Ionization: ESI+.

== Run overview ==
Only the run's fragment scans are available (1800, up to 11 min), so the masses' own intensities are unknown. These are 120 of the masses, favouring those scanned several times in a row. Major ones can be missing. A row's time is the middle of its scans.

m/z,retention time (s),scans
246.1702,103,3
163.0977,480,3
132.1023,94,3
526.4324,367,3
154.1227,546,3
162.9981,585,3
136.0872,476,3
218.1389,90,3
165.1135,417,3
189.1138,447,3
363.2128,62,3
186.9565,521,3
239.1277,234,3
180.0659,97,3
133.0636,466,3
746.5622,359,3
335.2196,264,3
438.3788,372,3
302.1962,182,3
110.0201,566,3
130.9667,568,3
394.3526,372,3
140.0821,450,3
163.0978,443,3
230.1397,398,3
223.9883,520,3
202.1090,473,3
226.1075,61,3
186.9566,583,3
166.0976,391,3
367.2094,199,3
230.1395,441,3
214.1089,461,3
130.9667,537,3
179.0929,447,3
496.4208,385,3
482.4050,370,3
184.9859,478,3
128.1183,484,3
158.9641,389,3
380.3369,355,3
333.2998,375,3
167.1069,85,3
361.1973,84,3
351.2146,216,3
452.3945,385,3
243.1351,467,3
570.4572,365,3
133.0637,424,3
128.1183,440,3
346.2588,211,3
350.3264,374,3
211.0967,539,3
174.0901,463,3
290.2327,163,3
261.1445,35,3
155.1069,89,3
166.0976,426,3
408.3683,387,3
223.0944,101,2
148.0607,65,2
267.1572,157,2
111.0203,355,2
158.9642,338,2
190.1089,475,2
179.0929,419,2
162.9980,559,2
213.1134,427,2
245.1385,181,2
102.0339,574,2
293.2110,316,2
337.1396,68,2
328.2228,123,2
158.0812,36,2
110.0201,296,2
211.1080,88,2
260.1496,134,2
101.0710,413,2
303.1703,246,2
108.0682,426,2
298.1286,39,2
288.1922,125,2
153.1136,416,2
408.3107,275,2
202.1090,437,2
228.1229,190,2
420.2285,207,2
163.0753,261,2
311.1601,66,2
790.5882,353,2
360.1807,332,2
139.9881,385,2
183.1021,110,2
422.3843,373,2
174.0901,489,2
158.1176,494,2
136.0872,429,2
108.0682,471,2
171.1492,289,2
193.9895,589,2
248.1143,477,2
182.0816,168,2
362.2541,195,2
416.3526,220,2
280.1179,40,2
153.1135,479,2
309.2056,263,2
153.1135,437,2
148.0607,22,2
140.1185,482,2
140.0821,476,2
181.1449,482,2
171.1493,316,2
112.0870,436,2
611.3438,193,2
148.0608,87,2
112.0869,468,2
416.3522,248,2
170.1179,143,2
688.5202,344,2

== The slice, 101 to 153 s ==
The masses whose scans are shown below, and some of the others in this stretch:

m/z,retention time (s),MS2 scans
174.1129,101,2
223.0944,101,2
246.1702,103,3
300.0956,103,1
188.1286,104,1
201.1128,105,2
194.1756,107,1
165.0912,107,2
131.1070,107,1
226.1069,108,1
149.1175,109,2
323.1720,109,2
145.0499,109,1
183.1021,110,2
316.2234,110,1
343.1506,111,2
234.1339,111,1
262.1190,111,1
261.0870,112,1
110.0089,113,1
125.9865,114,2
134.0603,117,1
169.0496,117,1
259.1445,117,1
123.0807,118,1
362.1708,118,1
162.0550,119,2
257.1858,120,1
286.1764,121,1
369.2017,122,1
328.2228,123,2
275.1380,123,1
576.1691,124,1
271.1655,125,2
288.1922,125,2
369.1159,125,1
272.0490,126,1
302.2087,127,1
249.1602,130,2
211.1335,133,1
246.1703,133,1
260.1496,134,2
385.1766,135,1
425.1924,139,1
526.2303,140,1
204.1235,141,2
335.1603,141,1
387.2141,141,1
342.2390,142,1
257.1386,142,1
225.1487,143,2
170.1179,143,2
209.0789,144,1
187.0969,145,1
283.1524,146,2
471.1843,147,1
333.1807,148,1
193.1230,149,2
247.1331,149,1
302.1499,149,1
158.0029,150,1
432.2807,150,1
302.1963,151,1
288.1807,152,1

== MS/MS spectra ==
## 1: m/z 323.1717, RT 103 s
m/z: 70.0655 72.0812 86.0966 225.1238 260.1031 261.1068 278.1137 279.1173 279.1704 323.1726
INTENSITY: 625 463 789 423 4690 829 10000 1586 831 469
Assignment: Likely formula C15H22N4O4 ([M+H]+, ion C15H23N4O4+). A better scan would help confirm this.
Fragment ions:
- 70.0655 C4H8N+
- 72.0812 C4H10N+
- 86.0966 C5H12N+
- 225.1238 C11H17N2O3+ loss of C4H6N2O
- 260.1031 C13H14N3O3+
- 278.1137 C13H16N3O4+ loss of C2H7N
- 323.1726 C15H23N4O4+ precursor

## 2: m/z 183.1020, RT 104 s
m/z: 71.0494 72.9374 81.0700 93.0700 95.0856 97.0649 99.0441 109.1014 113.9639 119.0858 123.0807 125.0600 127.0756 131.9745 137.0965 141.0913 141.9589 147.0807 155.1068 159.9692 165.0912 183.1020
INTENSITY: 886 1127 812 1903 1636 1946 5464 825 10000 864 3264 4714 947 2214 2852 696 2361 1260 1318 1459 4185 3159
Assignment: Likely formula C10H14O3 ([M+H]+, ion C10H15O3+).
Fragment ions:
- 71.0494 C4H7O+
- 81.0700 C6H9+
- 93.0700 C7H9+ loss of C3H6O3
- 95.0856 C7H11+ loss of C3H4O3
- 97.0649 C6H9O+ loss of C4H6O2
- 99.0441 C5H7O2+ loss of C5H8O
- 109.1014 C8H13+ loss of C2H2O3
- 119.0858 C9H11+ loss of CH2O2 + H2O
- 123.0807 C8H11O+ loss of C2H4O2
- 125.0600 C7H9O2+ loss of C3H6O
- 127.0756 C7H11O2+ loss of C3H4O
- 137.0965 C9H13O+ loss of CH2O2
- 141.0913 C8H13O2+ loss of C2H2O
- 147.0807 C10H11O+ loss of 2 H2O
- 155.1068 C9H15O2+ loss of CO
- 165.0912 C10H13O2+ loss of H2O
- 183.1020 C10H15O3+ precursor

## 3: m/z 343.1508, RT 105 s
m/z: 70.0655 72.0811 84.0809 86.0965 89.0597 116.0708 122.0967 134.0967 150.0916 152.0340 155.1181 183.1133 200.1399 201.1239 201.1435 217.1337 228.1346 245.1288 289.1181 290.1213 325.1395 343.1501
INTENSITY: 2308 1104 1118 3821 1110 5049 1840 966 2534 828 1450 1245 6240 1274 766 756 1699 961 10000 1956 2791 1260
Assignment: Losses from the precursor: H2O to 325.1395. Low-mass fragments fit 155.1181 C8H15N2O+, 150.0916 C9H12NO+, 134.0967 C9H12N+, 122.0967 C8H12N+, 116.0708 C5H10NO2+, 89.0597 C4H9O2+, 86.0965 C5H12N+, 84.0809 C5H10N+, 72.0811 C4H10N+, 70.0655 C4H8N+. Commonly read as 86.0965 (leucine or isoleucine immonium), 70.0655 (proline immonium), though other structures fit. No confident formula. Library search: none.

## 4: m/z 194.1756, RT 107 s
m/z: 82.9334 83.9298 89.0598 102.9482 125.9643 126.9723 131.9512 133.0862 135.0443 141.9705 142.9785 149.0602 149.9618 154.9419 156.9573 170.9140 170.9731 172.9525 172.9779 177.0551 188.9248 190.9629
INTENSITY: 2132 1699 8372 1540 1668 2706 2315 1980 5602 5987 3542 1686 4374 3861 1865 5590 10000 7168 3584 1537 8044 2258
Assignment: No confident formula. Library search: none.

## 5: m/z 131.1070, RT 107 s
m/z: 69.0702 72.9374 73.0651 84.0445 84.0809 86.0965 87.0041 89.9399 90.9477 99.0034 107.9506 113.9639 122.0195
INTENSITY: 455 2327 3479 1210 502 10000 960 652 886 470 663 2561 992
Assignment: Low-mass fragments fit 86.0965 C5H12N+, 84.0809 C5H10N+, 73.0651 C4H9O+. Commonly read as 86.0965 (leucine or isoleucine immonium), though other structures fit. No confident formula. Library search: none.

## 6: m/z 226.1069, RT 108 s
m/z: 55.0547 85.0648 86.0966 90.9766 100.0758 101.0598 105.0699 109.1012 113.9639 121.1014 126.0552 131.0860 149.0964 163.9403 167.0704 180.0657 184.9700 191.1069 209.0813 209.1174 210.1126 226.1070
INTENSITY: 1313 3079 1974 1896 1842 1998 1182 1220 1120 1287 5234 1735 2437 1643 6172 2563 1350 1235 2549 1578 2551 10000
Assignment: Likely formula C11H15NO4 ([M+H]+, ion C11H16NO4+).
Fragment ions:
- 55.0547 C4H7+
- 85.0648 C5H9O+
- 86.0966 C5H12N+
- 100.0758 C5H10NO+
- 101.0598 C5H9O2+
- 105.0699 C8H9+
- 109.1012 C8H13+
- 121.1014 C9H13+
- 126.0552 C6H8NO2+
- 131.0860 C10H11+ loss of CH5NO4
- 149.0964 C10H13O+ loss of CH3NO3
- 167.0704 C9H11O3+ loss of C2H5NO
- 180.0657 C9H10NO3+ loss of C2H6O
- 209.0813 C11H13O4+ loss of NH3
- 226.1070 C11H16NO4+ precursor

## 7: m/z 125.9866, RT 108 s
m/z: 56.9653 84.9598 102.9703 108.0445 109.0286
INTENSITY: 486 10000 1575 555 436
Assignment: Reads as calcium adduct ion (CaC3H4NO2+).

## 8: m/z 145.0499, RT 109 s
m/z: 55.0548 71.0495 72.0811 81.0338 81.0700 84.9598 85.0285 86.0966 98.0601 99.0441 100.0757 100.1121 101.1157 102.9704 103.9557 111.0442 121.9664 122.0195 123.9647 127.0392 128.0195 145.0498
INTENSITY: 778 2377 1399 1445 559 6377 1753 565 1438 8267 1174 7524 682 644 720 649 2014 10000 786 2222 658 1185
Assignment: Composition C6H9O4+; not identified further. Some main peaks are unassigned, so the spectrum may be mixed.

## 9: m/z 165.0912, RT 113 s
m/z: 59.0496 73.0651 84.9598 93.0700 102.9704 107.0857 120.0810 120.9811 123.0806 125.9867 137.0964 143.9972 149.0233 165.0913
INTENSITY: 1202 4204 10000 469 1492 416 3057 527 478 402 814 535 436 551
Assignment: Low-mass fragments fit 137.0964 C9H13O+, 120.0810 C8H10N+, 73.0651 C4H9O+, 59.0496 C3H7O+. Commonly read as 120.0810 (phenylalanine immonium), though other structures fit. No confident formula. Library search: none.

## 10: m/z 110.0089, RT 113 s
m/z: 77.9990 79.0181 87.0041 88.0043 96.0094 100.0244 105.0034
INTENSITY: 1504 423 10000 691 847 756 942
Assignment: Reads as magnesium adduct ion (MgC3H4NO2+).

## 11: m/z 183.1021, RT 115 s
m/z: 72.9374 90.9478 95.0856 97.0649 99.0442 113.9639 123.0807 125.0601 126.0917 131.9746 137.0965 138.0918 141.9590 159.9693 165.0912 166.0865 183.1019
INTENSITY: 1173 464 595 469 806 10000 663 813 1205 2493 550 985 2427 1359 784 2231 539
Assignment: Composition C10H15O3+; not identified further. A better scan would help confirm this. Some main peaks are unassigned, so the spectrum may be mixed.

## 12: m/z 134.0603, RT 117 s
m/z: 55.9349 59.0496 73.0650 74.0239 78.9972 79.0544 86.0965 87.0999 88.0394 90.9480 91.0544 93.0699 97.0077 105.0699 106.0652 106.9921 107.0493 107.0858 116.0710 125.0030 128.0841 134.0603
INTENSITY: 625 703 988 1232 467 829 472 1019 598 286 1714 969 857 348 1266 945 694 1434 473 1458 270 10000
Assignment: Best ion formula, uncertain: C8H8NO+.

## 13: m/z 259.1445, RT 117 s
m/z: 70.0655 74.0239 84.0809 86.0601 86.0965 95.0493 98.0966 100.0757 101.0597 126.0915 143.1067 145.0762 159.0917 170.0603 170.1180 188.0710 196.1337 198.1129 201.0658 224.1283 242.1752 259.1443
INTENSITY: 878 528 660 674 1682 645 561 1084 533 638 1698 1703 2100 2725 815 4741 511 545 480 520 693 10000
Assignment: Low-mass fragments fit 159.0917 C10H11N2+, 145.0762 C9H9N2+, 143.1067 C8H15O2+, 126.0915 C7H12NO+, 101.0597 C5H9O2+, 100.0757 C5H10NO+, 98.0966 C6H12N+, 95.0493 C6H7O+, 86.0965 C5H12N+, 86.0601 C4H8NO+, 84.0809 C5H10N+, 74.0239 C2H4NO2+, 70.0655 C4H8N+. Commonly read as 159.0917 (tryptophan immonium), 86.0965 (leucine or isoleucine immonium), 70.0655 (proline immonium), though other structures fit. Formula candidates: C15H19N2O2+, score 0.46. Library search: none.

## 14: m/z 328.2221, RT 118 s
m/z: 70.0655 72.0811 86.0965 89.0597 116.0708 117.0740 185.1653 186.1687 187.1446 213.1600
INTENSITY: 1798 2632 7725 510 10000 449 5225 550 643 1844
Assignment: Likely formula C16H29N3O4 ([M+H]+, ion C16H30N3O4+).
Candidates for C16H29N3O4 [M+H]+, with the chance of each:
- 0.10 Ile-Val-Pro, CCC(C)C(N)C(=O)NC(C(=O)N1CCCC1C(=O)O)C(C)C
- 0.08 Val-Ile-Pro, CCC(C)C(NC(=O)C(N)C(C)C)C(=O)N1CCCC1C(=O)O
- 0.06 Leu-Val-Pro, CC(C)CC(N)C(=O)NC(C(=O)N1CCCC1C(=O)O)C(C)C
- 0.04 Val-Leu-Pro, CC(C)CC(NC(=O)C(N)C(C)C)C(=O)N1CCCC1C(=O)O
- 0.72 not listed
Fragment ions:
- 70.0655 C4H8N+
- 72.0811 C4H10N+
- 86.0965 C5H12N+
- 116.0708 C5H10NO2+
- 185.1653 C10H21N2O+
- 187.1446 C9H19N2O2+
- 213.1600 C11H21N2O2+

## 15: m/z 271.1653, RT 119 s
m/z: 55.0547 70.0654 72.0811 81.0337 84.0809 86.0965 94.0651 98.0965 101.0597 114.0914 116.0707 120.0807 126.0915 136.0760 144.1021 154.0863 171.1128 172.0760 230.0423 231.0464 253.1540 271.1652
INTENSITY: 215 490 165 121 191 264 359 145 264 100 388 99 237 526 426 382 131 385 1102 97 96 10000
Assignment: Best ion formula, uncertain: C13H23N2O4+. A better scan would help confirm this.
Fragment ions:
- 55.0547 C4H7+
- 70.0654 C4H8N+
- 72.0811 C4H10N+
- 81.0337 C5H5O+
- 84.0809 C5H10N+
- 86.0965 C5H12N+
- 94.0651 C6H8N+
- 98.0965 C6H12N+
- 101.0597 C5H9O2+
- 114.0914 C6H12NO+
- 116.0707 C5H10NO2+
- 120.0807 C8H10N+
- 126.0915 C7H12NO+
- 136.0760 C8H10NO+
- 144.1021 C7H14NO2+
- 154.0863 C8H12NO2+
- 171.1128 C8H15N2O2+
- 172.0760 C11H10NO+
- 253.1540 C13H21N2O3+ loss of H2O
- 271.1652 C13H23N2O4+ precursor

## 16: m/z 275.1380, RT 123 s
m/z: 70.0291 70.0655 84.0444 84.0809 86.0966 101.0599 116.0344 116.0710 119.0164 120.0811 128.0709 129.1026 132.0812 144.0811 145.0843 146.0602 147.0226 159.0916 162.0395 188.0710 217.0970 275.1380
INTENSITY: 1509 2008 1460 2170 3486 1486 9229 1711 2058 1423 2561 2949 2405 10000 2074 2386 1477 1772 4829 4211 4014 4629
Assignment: Low-mass fragments fit 159.0916 C10H11N2+, 144.0811 C10H10N+, 132.0812 C9H10N+, 129.1026 C6H13N2O+, 128.0709 C6H10NO2+, 120.0811 C8H10N+, 116.0710 C5H10NO2+, 116.0344 C4H6NO3+, 101.0599 C5H9O2+, 86.0966 C5H12N+, 84.0809 C5H10N+, 84.0444 C4H6NO+, 70.0655 C4H8N+, 70.0291 C3H4NO+. Commonly read as 159.0916 (tryptophan immonium), 86.0966 (leucine or isoleucine immonium), 84.0809 (lysine or pipecolate immonium), though other structures fit. No confident formula. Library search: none.

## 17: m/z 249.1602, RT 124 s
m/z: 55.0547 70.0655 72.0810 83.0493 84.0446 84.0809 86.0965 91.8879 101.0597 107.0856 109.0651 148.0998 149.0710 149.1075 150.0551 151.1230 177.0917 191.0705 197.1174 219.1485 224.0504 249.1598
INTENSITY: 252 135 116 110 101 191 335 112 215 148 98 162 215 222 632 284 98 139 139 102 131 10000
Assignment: Best ion formula, uncertain: C14H21N2O2+. A better scan would help confirm this.
Fragment ions:
- 55.0547 C4H7+
- 70.0655 C4H8N+
- 72.0810 C4H10N+
- 83.0493 C5H7O+
- 84.0446 C4H6NO+
- 84.0809 C5H10N+
- 86.0965 C5H12N+
- 101.0597 C5H9O2+
- 107.0856 C8H11+
- 109.0651 C7H9O+
- 148.0998 C9H12N2+•
- 149.0710 C8H9N2O+
- 149.1075 C9H13N2+
- 150.0551 C8H8NO2+ loss of C6H13N
- 151.1230 C9H15N2+ loss of C5H6O2
- 177.0917 C11H13O2+ loss of C3H8N2
- 219.1485 C13H19N2O+ loss of CH2O
- 249.1598 C14H21N2O2+ precursor

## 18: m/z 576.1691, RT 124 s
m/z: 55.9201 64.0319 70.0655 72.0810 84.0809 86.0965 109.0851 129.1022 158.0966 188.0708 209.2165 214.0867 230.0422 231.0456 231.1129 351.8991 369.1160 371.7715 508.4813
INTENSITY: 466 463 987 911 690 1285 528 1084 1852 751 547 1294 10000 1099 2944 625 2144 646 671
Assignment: Low-mass fragments fit 158.0966 C11H12N+, 129.1022 C6H13N2O+, 86.0965 C5H12N+, 84.0809 C5H10N+, 72.0810 C4H10N+, 70.0655 C4H8N+. No confident formula. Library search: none.

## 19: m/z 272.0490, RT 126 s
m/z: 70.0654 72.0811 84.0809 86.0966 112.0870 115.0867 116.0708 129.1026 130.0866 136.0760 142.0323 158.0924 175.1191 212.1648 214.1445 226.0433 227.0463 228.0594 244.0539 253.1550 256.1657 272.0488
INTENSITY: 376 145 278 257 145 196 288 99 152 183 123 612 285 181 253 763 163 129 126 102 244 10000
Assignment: Best ion formula, uncertain: C13H10N3O2S+.

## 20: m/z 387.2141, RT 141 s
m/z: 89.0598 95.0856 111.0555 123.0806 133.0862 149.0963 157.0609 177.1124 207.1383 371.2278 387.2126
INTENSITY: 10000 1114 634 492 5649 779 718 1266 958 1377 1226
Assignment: Best ion formula, uncertain: C16H36O8P+. This spectrum alone may not be enough to confirm it.
Fragment ions:
- 89.0598 C4H9O2+
- 95.0856 C7H11+
- 123.0806 C8H11O+
- 133.0862 C6H13O3+
- 149.0963 C10H13O+
- 177.1124 C8H17O4+
- 207.1383 C13H19O2+
- 387.2126 C16H36O8P+ precursor

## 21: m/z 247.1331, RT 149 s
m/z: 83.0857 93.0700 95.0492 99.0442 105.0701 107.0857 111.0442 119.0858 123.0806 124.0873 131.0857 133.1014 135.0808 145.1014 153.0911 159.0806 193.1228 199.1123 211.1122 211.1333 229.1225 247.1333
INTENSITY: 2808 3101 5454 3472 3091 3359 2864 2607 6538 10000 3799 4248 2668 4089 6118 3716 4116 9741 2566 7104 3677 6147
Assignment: Losses from the precursor: H2O to 229.1225, 2 H2O to 211.1122. Low-mass fragments fit 145.1014 C11H13+, 135.0808 C9H11O+, 133.1014 C10H13+, 131.0857 C10H11+, 124.0873 C6H10N3+, 123.0806 C8H11O+, 119.0858 C9H11+, 111.0442 C6H7O2+, 107.0857 C8H11+, 105.0701 C8H9+, 99.0442 C5H7O2+, 95.0492 C6H7O+, 93.0700 C7H9+, 83.0857 C6H11+. No confident formula. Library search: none.

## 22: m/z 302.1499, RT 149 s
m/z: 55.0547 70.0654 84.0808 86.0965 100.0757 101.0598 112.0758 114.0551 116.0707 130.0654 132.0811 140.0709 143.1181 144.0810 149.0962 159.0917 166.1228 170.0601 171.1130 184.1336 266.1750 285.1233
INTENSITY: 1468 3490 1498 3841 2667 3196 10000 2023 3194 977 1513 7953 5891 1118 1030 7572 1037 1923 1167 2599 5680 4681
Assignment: Tentatively trp-pro, NC(Cc1c[nH]c2ccccc12)C(=O)N1CCCC1C(=O)O or a related isomer (C16H19N3O3, [M+H]+). Likely class: Carboxylic acids and derivatives.
Fragment ions:
- 55.0547 C4H7+
- 70.0654 C4H8N+
- 84.0808 C5H10N+
- 86.0965 C5H12N+
- 100.0757 C5H10NO+
- 101.0598 C5H9O2+
- 112.0758 C6H10NO+
- 114.0551 C5H8NO2+
- 116.0707 C5H10NO2+
- 130.0654 C9H8N+
- 132.0811 C9H10N+
- 140.0709 C7H10NO2+
- 143.1181 C7H15N2O+
- 144.0810 C10H10N+
- 149.0962 C10H13O+
- 159.0917 C10H11N2+
- 166.1228 C10H16NO+
- 170.0601 C11H8NO+
- 171.1130 C8H15N2O2+
- 285.1233 C16H17N2O3+ loss of NH3

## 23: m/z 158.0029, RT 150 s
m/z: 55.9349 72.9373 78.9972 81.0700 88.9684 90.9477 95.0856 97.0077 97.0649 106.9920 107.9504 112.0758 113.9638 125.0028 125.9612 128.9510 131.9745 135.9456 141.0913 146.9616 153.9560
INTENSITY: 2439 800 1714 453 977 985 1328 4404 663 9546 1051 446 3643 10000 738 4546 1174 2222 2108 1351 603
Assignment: Reads as iron adduct ion (FeC5H10O2+). A better scan would help confirm this.

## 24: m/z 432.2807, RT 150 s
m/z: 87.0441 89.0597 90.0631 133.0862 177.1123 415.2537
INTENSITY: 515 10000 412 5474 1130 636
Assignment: Likely Nonaethylene glycol, OCCOCCOCCOCCOCCOCCOCCOCCOCCO (C18H38O10, [M+NH4]+). Likely class: Organooxygen compounds.
Candidates for C18H38O10 [M+NH4]+, with the chance of each:
- 0.87 Nonaethylene glycol, OCCOCCOCCOCCOCCOCCOCCOCCOCCO
- 0.13 not listed
Fragment ions:
- 87.0441 C4H7O2+
- 89.0597 C4H9O2+ from *CCOCCO
- 133.0862 C6H13O3+ from *CCOCCOCCO
- 177.1123 C8H17O4+ from *CCOCCOCCOCCO
- 415.2537 C18H39O10+ loss of NH3

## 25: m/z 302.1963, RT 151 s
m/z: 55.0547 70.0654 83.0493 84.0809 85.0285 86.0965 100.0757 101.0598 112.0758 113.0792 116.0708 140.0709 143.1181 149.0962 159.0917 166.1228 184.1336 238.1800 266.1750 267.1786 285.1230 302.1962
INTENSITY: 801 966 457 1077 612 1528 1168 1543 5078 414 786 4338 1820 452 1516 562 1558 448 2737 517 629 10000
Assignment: Likely formula C15H27NO5 ([M+H]+, ion C15H28NO5+).
Fragment ions:
- 55.0547 C4H7+
- 70.0654 C4H8N+
- 83.0493 C5H7O+
- 84.0809 C5H10N+
- 85.0285 C4H5O2+
- 86.0965 C5H12N+
- 100.0757 C5H10NO+
- 101.0598 C5H9O2+
- 112.0758 C6H10NO+
- 116.0708 C5H10NO2+
- 140.0709 C7H10NO2+
- 149.0962 C10H13O+
- 166.1228 C10H16NO+
- 184.1336 C10H18NO2+
- 238.1800 C14H24NO2+ loss of CH2O2 + H2O
- 266.1750 C15H24NO3+ loss of 2 H2O
- 302.1962 C15H28NO5+ precursor

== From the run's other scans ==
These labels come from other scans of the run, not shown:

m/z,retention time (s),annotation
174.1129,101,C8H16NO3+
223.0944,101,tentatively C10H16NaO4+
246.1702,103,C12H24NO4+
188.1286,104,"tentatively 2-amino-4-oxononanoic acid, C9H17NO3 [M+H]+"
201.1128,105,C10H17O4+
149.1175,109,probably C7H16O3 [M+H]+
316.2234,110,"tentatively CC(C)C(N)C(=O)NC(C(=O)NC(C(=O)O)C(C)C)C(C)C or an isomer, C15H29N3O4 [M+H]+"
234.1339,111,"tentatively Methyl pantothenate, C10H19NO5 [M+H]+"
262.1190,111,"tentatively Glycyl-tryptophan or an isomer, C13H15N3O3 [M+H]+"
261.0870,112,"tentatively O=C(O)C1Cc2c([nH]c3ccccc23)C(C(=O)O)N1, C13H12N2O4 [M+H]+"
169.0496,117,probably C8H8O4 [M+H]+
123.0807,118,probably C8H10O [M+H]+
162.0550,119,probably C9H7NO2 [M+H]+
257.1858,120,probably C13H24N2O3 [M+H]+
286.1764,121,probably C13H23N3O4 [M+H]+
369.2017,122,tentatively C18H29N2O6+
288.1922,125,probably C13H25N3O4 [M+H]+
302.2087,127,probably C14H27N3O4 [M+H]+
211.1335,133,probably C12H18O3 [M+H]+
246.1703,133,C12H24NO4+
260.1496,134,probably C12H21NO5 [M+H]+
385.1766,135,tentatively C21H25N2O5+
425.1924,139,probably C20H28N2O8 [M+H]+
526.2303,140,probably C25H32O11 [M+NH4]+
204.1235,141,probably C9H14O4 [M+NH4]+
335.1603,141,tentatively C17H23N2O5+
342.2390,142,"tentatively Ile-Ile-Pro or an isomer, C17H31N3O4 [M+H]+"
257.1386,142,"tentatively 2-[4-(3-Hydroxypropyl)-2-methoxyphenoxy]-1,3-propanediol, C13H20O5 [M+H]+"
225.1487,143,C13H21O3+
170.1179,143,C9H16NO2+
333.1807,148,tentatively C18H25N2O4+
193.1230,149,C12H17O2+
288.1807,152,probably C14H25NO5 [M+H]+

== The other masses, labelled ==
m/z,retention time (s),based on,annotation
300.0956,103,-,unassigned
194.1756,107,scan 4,unassigned
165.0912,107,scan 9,unassigned
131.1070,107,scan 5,unassigned
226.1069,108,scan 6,probably C11H15NO4 [M+H]+
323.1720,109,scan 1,probably C15H22N4O4 [M+H]+
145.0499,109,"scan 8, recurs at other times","probably C6H9O4+ (the spectrum may be mixed) (perhaps background, or a peak's tail)"
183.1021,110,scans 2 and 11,probably C10H14O3 [M+H]+
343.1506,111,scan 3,unassigned
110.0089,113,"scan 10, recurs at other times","probably a magnesium adduct ion (perhaps background, or a peak's tail)"
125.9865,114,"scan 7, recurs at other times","probably a calcium adduct ion (perhaps background, or a peak's tail)"
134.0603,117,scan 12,tentatively C8H8NO+
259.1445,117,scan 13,unassigned
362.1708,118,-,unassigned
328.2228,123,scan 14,probably C16H29N3O4 [M+H]+
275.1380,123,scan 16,unassigned
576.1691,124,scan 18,unassigned
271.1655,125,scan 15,tentatively C13H23N2O4+
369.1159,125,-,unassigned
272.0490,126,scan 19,tentatively C13H10N3O2S+
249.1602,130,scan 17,tentatively C14H21N2O2+
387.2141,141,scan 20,tentatively C16H36O8P+
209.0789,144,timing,probably [M+Na]+ of the molecule that gives 204.1235 (C9H14O4)
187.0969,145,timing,probably [M+H]+ of the molecule that gives 204.1235 (C9H14O4)
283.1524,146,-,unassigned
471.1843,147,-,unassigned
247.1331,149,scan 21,unassigned
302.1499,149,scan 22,"tentatively trp-pro or an isomer, C16H19N3O3 [M+H]+"
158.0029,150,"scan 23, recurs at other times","probably an iron adduct ion (perhaps background, or a peak's tail)"
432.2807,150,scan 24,"likely Nonaethylene glycol, C18H38O10 [M+NH4]+, usually a lab contaminant"
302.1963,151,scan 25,probably C15H27NO5 [M+H]+

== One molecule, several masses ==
- At 141 s, 3 masses probably come from one molecule, C9H14O4: 204.1235 [M+NH4]+, 187.0969 [M+H]+ and 209.0789 [M+Na]+.